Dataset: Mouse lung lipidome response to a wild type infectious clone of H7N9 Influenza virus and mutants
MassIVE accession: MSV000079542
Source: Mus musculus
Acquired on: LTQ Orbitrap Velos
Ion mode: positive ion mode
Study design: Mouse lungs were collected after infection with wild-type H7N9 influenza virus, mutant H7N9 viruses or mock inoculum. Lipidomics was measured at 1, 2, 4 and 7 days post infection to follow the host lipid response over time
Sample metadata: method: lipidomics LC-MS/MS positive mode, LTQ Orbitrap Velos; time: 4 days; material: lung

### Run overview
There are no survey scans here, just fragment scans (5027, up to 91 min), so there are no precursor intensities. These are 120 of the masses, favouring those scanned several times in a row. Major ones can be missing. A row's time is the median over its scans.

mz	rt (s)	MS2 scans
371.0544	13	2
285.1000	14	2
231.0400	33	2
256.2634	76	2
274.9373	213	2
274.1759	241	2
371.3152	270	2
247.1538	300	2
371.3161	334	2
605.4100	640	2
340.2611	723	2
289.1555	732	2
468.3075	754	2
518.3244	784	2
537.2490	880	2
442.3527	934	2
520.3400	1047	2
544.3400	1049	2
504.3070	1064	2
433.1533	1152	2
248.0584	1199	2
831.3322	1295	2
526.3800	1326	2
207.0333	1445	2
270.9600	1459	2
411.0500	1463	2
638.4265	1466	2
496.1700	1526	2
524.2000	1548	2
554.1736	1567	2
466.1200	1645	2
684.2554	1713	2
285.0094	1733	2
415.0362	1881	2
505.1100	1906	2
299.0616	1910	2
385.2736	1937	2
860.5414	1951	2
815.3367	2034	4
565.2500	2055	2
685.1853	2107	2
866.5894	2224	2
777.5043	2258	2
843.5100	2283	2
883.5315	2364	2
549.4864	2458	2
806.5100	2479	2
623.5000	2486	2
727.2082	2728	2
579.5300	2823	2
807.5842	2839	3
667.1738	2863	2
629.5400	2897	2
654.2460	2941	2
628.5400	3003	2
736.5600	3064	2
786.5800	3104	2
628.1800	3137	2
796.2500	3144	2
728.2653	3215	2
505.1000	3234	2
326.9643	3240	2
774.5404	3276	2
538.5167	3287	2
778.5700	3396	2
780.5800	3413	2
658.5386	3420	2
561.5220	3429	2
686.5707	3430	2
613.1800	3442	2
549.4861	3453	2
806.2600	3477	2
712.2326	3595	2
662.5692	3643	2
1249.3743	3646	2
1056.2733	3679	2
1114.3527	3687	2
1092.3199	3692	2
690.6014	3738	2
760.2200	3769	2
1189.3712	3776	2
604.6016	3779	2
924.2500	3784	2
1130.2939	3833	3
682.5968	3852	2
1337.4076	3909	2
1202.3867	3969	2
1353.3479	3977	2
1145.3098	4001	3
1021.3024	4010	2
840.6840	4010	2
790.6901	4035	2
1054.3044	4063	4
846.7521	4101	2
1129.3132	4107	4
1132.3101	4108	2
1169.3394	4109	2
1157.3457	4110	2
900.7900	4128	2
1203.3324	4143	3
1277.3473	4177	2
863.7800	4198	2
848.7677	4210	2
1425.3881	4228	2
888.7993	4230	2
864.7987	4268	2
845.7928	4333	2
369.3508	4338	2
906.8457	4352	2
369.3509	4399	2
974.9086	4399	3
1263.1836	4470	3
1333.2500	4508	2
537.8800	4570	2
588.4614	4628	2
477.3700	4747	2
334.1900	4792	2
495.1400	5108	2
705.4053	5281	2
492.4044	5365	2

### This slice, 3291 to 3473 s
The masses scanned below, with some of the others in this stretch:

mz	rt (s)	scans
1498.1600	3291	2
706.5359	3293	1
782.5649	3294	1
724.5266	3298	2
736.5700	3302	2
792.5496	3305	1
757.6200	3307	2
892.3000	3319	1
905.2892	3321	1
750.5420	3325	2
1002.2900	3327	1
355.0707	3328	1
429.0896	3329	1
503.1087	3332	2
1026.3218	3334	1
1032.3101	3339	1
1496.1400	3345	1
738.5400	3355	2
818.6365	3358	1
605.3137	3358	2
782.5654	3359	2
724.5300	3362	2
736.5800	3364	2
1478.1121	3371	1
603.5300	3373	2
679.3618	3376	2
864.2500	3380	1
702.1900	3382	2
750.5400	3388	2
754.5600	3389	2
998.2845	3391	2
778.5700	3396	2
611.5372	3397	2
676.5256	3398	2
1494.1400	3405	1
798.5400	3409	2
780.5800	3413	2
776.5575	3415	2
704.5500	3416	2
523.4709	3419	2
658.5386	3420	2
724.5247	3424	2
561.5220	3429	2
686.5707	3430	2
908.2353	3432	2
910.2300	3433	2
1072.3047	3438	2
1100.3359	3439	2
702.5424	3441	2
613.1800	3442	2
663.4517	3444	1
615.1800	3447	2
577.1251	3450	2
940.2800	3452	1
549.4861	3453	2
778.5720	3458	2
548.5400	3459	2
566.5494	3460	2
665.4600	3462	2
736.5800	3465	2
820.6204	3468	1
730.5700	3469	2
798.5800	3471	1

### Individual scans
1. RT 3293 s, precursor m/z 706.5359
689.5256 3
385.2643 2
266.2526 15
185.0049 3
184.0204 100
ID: Best ion formula, uncertain: C38H77NO8P+.

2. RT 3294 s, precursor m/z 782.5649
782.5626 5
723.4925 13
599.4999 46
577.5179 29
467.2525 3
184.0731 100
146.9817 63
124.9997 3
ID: The ion is C42H82NNaO8P+. Confidence 0.97. Class: Glycerophospholipids.
Fragment ions:
  782.5626: C42H82NNaO8P+ precursor
  723.4925: C39H73NaO8P+ loss of C3H9N
  599.4999: C37H68NaO4+
  146.9817: C2H5NaO4P+

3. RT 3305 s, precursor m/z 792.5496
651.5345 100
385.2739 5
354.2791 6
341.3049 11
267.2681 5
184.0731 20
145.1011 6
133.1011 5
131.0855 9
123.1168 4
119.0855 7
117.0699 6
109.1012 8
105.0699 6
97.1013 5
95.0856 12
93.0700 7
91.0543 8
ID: The ion is C45H79NO8P+. Confidence 1.00. Class: Glycerophospholipids.
Fragment ions:
  651.5345: C43H71O4+
  385.2739: C25H37O3+
  354.2791: C24H36NO+
  341.3049: C21H41O3+
  267.2681: C18H35O+
  184.0731: C5H15NO4P+
  145.1011: C11H13+
  133.1011: C10H13+
  131.0855: C10H11+
  123.1168: C9H15+
  119.0855: C9H11+
  117.0699: C9H9+
  109.1012: C8H13+
  105.0699: C8H9+
  97.1013: C7H13+
  95.0856: C7H11+
  93.0700: C7H9+
  91.0543: C7H7+

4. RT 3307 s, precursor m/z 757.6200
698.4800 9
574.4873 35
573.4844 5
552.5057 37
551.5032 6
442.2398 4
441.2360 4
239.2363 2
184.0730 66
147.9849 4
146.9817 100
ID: The ion is C43H86N2O6P+.

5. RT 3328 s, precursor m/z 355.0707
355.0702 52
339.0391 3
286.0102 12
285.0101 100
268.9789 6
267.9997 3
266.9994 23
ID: Likely siloxane background ion. Confidence 0.95.

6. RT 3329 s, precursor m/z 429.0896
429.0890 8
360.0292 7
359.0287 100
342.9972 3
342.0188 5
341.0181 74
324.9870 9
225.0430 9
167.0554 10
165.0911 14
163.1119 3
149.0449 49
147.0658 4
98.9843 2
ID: Likely siloxane background ion. Confidence 0.95.

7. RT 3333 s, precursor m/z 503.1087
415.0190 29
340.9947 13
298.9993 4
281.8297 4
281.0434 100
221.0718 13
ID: Likely siloxane background ion. A better scan would help confirm this. Confidence 0.93.

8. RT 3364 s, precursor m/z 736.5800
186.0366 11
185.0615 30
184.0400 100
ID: Best ion formula, uncertain: C40H83NO8P+. A better scan would help confirm this.

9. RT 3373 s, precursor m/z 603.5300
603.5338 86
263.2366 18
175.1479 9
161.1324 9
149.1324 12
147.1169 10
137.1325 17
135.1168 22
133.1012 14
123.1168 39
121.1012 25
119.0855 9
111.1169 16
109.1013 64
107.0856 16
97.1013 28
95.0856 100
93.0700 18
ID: C39H71O4+; most likely C39H72O5 as [M+H-H2O]+. No structure assigned. Confidence 0.92. Class: Glycerolipids.
Fragment ions:
  603.5338: C39H71O4+ precursor
  263.2366: C18H31O+
  175.1479: C13H19+
  161.1324: C12H17+
  149.1324: C11H17+
  147.1169: C11H15+
  137.1325: C10H17+
  135.1168: C10H15+
  133.1012: C10H13+
  123.1168: C9H15+
  121.1012: C9H13+
  119.0855: C9H11+
  111.1169: C8H15+
  109.1013: C8H13+
  107.0856: C8H11+
  97.1013: C7H13+
  95.0856: C7H11+
  93.0700: C7H9+

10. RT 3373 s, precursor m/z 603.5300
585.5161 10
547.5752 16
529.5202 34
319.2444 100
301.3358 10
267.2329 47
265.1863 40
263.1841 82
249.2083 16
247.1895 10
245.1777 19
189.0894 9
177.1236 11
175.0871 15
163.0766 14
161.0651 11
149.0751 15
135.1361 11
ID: The ion is C39H71O4+. A better scan would help confirm this.

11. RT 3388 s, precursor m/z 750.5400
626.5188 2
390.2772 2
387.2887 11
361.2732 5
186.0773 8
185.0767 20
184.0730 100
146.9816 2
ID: Best ion formula, uncertain: C43H77NO7P+. Confidence 0.82. Class: Glycerophospholipids.
Fragment ions:
  387.2887: C25H39O3+
  361.2732: C23H37O3+
  184.0730: C5H15NO4P+

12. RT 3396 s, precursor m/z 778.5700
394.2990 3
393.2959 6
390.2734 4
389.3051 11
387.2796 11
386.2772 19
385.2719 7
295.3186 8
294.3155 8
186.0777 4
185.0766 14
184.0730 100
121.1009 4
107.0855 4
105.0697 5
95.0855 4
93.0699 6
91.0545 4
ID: Best ion formula, uncertain: C45H81NO7P+. A better scan would help confirm this. Confidence 0.62.
Fragment ions:
  389.3051: C25H41O3+
  294.3155: C20H40N+
  184.0730: C5H15NO4P+
  121.1009: C9H13+
  107.0855: C8H11+
  105.0697: C8H9+
  93.0699: C7H9+

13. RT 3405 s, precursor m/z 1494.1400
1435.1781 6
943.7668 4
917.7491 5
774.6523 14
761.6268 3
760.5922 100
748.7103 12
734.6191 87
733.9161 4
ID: Best ion formula, uncertain: C80H164N2NaO16P2+. Another ion of the same compound would help confirm this. Some main peaks are unassigned, so the spectrum may be mixed.

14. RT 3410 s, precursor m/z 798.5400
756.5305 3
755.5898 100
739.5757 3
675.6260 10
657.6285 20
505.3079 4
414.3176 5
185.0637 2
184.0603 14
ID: The ion is C45H78NNaO7P+. A better scan would help confirm this. Some main peaks are unassigned, so the spectrum may be mixed.

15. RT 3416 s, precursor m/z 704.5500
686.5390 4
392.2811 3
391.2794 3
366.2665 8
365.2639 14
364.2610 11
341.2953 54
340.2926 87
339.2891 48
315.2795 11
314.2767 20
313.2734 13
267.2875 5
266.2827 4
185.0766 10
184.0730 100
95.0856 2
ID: Best ion formula, uncertain: C39H77NO7P+. What was isolated is the M+2 isotope of that ion. Confidence 0.58.

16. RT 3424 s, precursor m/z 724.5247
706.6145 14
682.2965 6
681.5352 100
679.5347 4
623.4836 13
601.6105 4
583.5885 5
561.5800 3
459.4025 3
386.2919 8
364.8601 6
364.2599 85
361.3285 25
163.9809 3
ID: Best ion formula, uncertain: C41H75NO7P+.

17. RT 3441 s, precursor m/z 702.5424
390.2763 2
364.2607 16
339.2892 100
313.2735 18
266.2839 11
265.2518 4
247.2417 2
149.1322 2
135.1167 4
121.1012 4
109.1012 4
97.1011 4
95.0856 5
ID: C39H77NO7P+; most likely C39H76NO7P as [M+H]+. No structure assigned. Confidence 0.99. Class: Glycerophospholipids.
Fragment ions:
  364.2607: C18H39NO4P+
  339.2892: C21H39O3+
  313.2735: C19H37O3+
  266.2839: C18H36N+
  95.0856: C7H11+

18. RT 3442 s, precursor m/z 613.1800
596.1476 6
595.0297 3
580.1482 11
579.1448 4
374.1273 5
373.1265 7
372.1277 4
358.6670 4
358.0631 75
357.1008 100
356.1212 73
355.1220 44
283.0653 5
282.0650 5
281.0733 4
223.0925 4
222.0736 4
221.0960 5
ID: Candidate ion formulas, none certain: C33H29N2O10+, score 0.11; C25H33N4O12S+, score 0.09.

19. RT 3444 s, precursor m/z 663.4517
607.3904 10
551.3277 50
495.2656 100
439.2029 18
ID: Tris(2,4-di-tert-butylphenyl)phosphate, C42H63O4P, [M+H]+, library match (level 2). SMILES CC(C)(C)c1ccc(OP(=O)(Oc2ccc(C(C)(C)C)cc2C(C)(C)C)Oc2ccc(C(C)(C)C)cc2C(C)(C)C)c(C(C)(C)C)c1 Stereochemistry is not determined.
Fragment ions:
  607.3904: C38H56O4P+ loss of C4H8
  551.3277: C34H48O4P+
  495.2656: C30H40O4P+
  439.2029: C26H32O4P+

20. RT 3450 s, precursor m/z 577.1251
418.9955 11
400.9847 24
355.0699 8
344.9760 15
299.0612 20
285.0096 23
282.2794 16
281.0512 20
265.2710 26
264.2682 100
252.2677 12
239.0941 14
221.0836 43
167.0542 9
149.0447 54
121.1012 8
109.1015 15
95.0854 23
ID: By mass alone: 121.1012 C9H13+, 109.1015 C8H13+, 95.0854 C7H11+.

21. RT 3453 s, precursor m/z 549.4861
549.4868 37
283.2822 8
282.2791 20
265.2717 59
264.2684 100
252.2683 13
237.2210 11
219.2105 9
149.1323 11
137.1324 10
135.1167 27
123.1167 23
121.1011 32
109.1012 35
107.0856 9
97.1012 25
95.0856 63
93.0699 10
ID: Best ion formula, uncertain: C35H65O4+. A better scan would help confirm this. Confidence 0.82.
Fragment ions:
  549.4868: C35H65O4+ precursor
  237.2210: C16H29O+
  219.2105: C16H27+
  149.1323: C11H17+
  137.1324: C10H17+
  135.1167: C10H15+
  123.1167: C9H15+
  121.1011: C9H13+
  109.1012: C8H13+
  107.0856: C8H11+
  97.1012: C7H13+
  95.0856: C7H11+
  93.0699: C7H9+

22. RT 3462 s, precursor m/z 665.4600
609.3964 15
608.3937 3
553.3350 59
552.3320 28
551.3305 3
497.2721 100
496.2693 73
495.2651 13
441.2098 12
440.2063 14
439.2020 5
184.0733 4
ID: Best ion formula, uncertain: C42H64O4P+. What was isolated is the M+2 isotope of that ion.

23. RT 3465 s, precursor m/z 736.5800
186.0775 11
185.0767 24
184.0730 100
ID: Tentatively the lipid PC O-32:0;O (C40H82NO8P, [M+H]+). Confidence 0.83.
Fragment ions:
  184.0730: C5H15NO4P+

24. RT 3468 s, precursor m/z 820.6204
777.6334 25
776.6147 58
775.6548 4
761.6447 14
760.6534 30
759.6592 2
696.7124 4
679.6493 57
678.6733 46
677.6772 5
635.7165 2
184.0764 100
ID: Lipid PC O-40:6 (C48H86NO7P, [M+H]+); chains and positions are not fixed.

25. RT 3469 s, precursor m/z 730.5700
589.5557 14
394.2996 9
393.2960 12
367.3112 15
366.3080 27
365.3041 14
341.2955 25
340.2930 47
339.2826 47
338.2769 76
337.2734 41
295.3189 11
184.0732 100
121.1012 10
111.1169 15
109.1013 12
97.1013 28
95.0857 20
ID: The ion is best explained as C41H81NO7P+.
Fragment ions:
  589.5557: C39H73O3+
  365.3041: C23H41O3+
  337.2734: C21H37O3+
  184.0732: C5H15NO4P+
  121.1012: C9H13+
  111.1169: C8H15+
  109.1013: C8H13+
  97.1013: C7H13+
  95.0857: C7H11+

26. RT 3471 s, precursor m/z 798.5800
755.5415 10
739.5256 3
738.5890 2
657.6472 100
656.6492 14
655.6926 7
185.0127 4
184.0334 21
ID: Best ion formula, uncertain: C45H83NO8P+. What was isolated is the M+2 isotope of that ion.

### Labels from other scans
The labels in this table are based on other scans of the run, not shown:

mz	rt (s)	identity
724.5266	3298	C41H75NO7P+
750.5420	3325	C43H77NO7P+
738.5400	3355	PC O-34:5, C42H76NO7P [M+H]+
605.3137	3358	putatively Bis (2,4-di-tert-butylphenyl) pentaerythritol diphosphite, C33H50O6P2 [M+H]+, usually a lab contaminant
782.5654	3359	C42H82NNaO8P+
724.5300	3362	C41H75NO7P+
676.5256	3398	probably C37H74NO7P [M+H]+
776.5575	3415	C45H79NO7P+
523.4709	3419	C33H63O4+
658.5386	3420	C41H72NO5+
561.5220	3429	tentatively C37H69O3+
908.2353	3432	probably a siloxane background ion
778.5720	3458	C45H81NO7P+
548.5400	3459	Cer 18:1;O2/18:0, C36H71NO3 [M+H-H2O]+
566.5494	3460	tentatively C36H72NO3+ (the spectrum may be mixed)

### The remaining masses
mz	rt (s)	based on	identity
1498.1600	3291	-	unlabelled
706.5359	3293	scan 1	tentatively C38H77NO8P+
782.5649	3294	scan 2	C42H82NNaO8P+
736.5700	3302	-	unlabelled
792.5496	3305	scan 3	C45H79NO8P+
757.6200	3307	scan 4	probably C43H86N2O6P+
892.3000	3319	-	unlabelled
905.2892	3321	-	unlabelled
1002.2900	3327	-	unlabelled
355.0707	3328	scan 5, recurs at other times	probably a siloxane background ion (perhaps background, or a peak's tail)
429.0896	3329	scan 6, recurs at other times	probably a siloxane background ion (perhaps background, or a peak's tail)
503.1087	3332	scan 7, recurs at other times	probably a siloxane background ion (perhaps background, or a peak's tail)
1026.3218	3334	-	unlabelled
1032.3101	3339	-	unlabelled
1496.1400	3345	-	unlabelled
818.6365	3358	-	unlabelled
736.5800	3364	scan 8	tentatively C40H83NO8P+
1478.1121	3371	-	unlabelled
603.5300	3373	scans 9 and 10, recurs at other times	probably C39H72O5 [M+H-H2O]+ (perhaps background, or a peak's tail)
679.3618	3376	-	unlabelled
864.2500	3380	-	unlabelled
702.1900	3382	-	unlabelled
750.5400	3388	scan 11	tentatively C43H77NO7P+
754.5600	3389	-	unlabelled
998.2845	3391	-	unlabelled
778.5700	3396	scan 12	tentatively C45H81NO7P+
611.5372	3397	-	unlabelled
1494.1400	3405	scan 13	tentatively C80H164N2NaO16P2+ (the spectrum may be mixed)
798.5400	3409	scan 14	probably C45H78NNaO7P+ (the spectrum may be mixed)
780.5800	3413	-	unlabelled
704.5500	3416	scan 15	perhaps an isotope peak of C39H77NO7P+
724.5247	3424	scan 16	tentatively C41H75NO7P+
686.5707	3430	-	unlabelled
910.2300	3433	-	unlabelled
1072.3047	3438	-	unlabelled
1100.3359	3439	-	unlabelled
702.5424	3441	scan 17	probably C39H76NO7P [M+H]+
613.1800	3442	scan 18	unlabelled
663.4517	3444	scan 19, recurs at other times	putatively Tris(2,4-di-tert-butylphenyl)phosphate, C42H63O4P [M+H]+, usually a lab contaminant (perhaps background, or a peak's tail)
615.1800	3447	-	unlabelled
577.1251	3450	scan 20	unlabelled
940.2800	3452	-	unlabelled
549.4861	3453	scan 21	tentatively C35H65O4+
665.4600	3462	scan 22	perhaps an isotope peak of C42H64O4P+
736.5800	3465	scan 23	tentatively PC O-32:0;O, C40H82NO8P [M+H]+
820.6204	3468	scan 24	likely PC O-40:6, C48H86NO7P [M+H]+
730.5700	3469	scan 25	C41H81NO7P+
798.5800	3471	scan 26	perhaps an isotope peak of C45H83NO8P+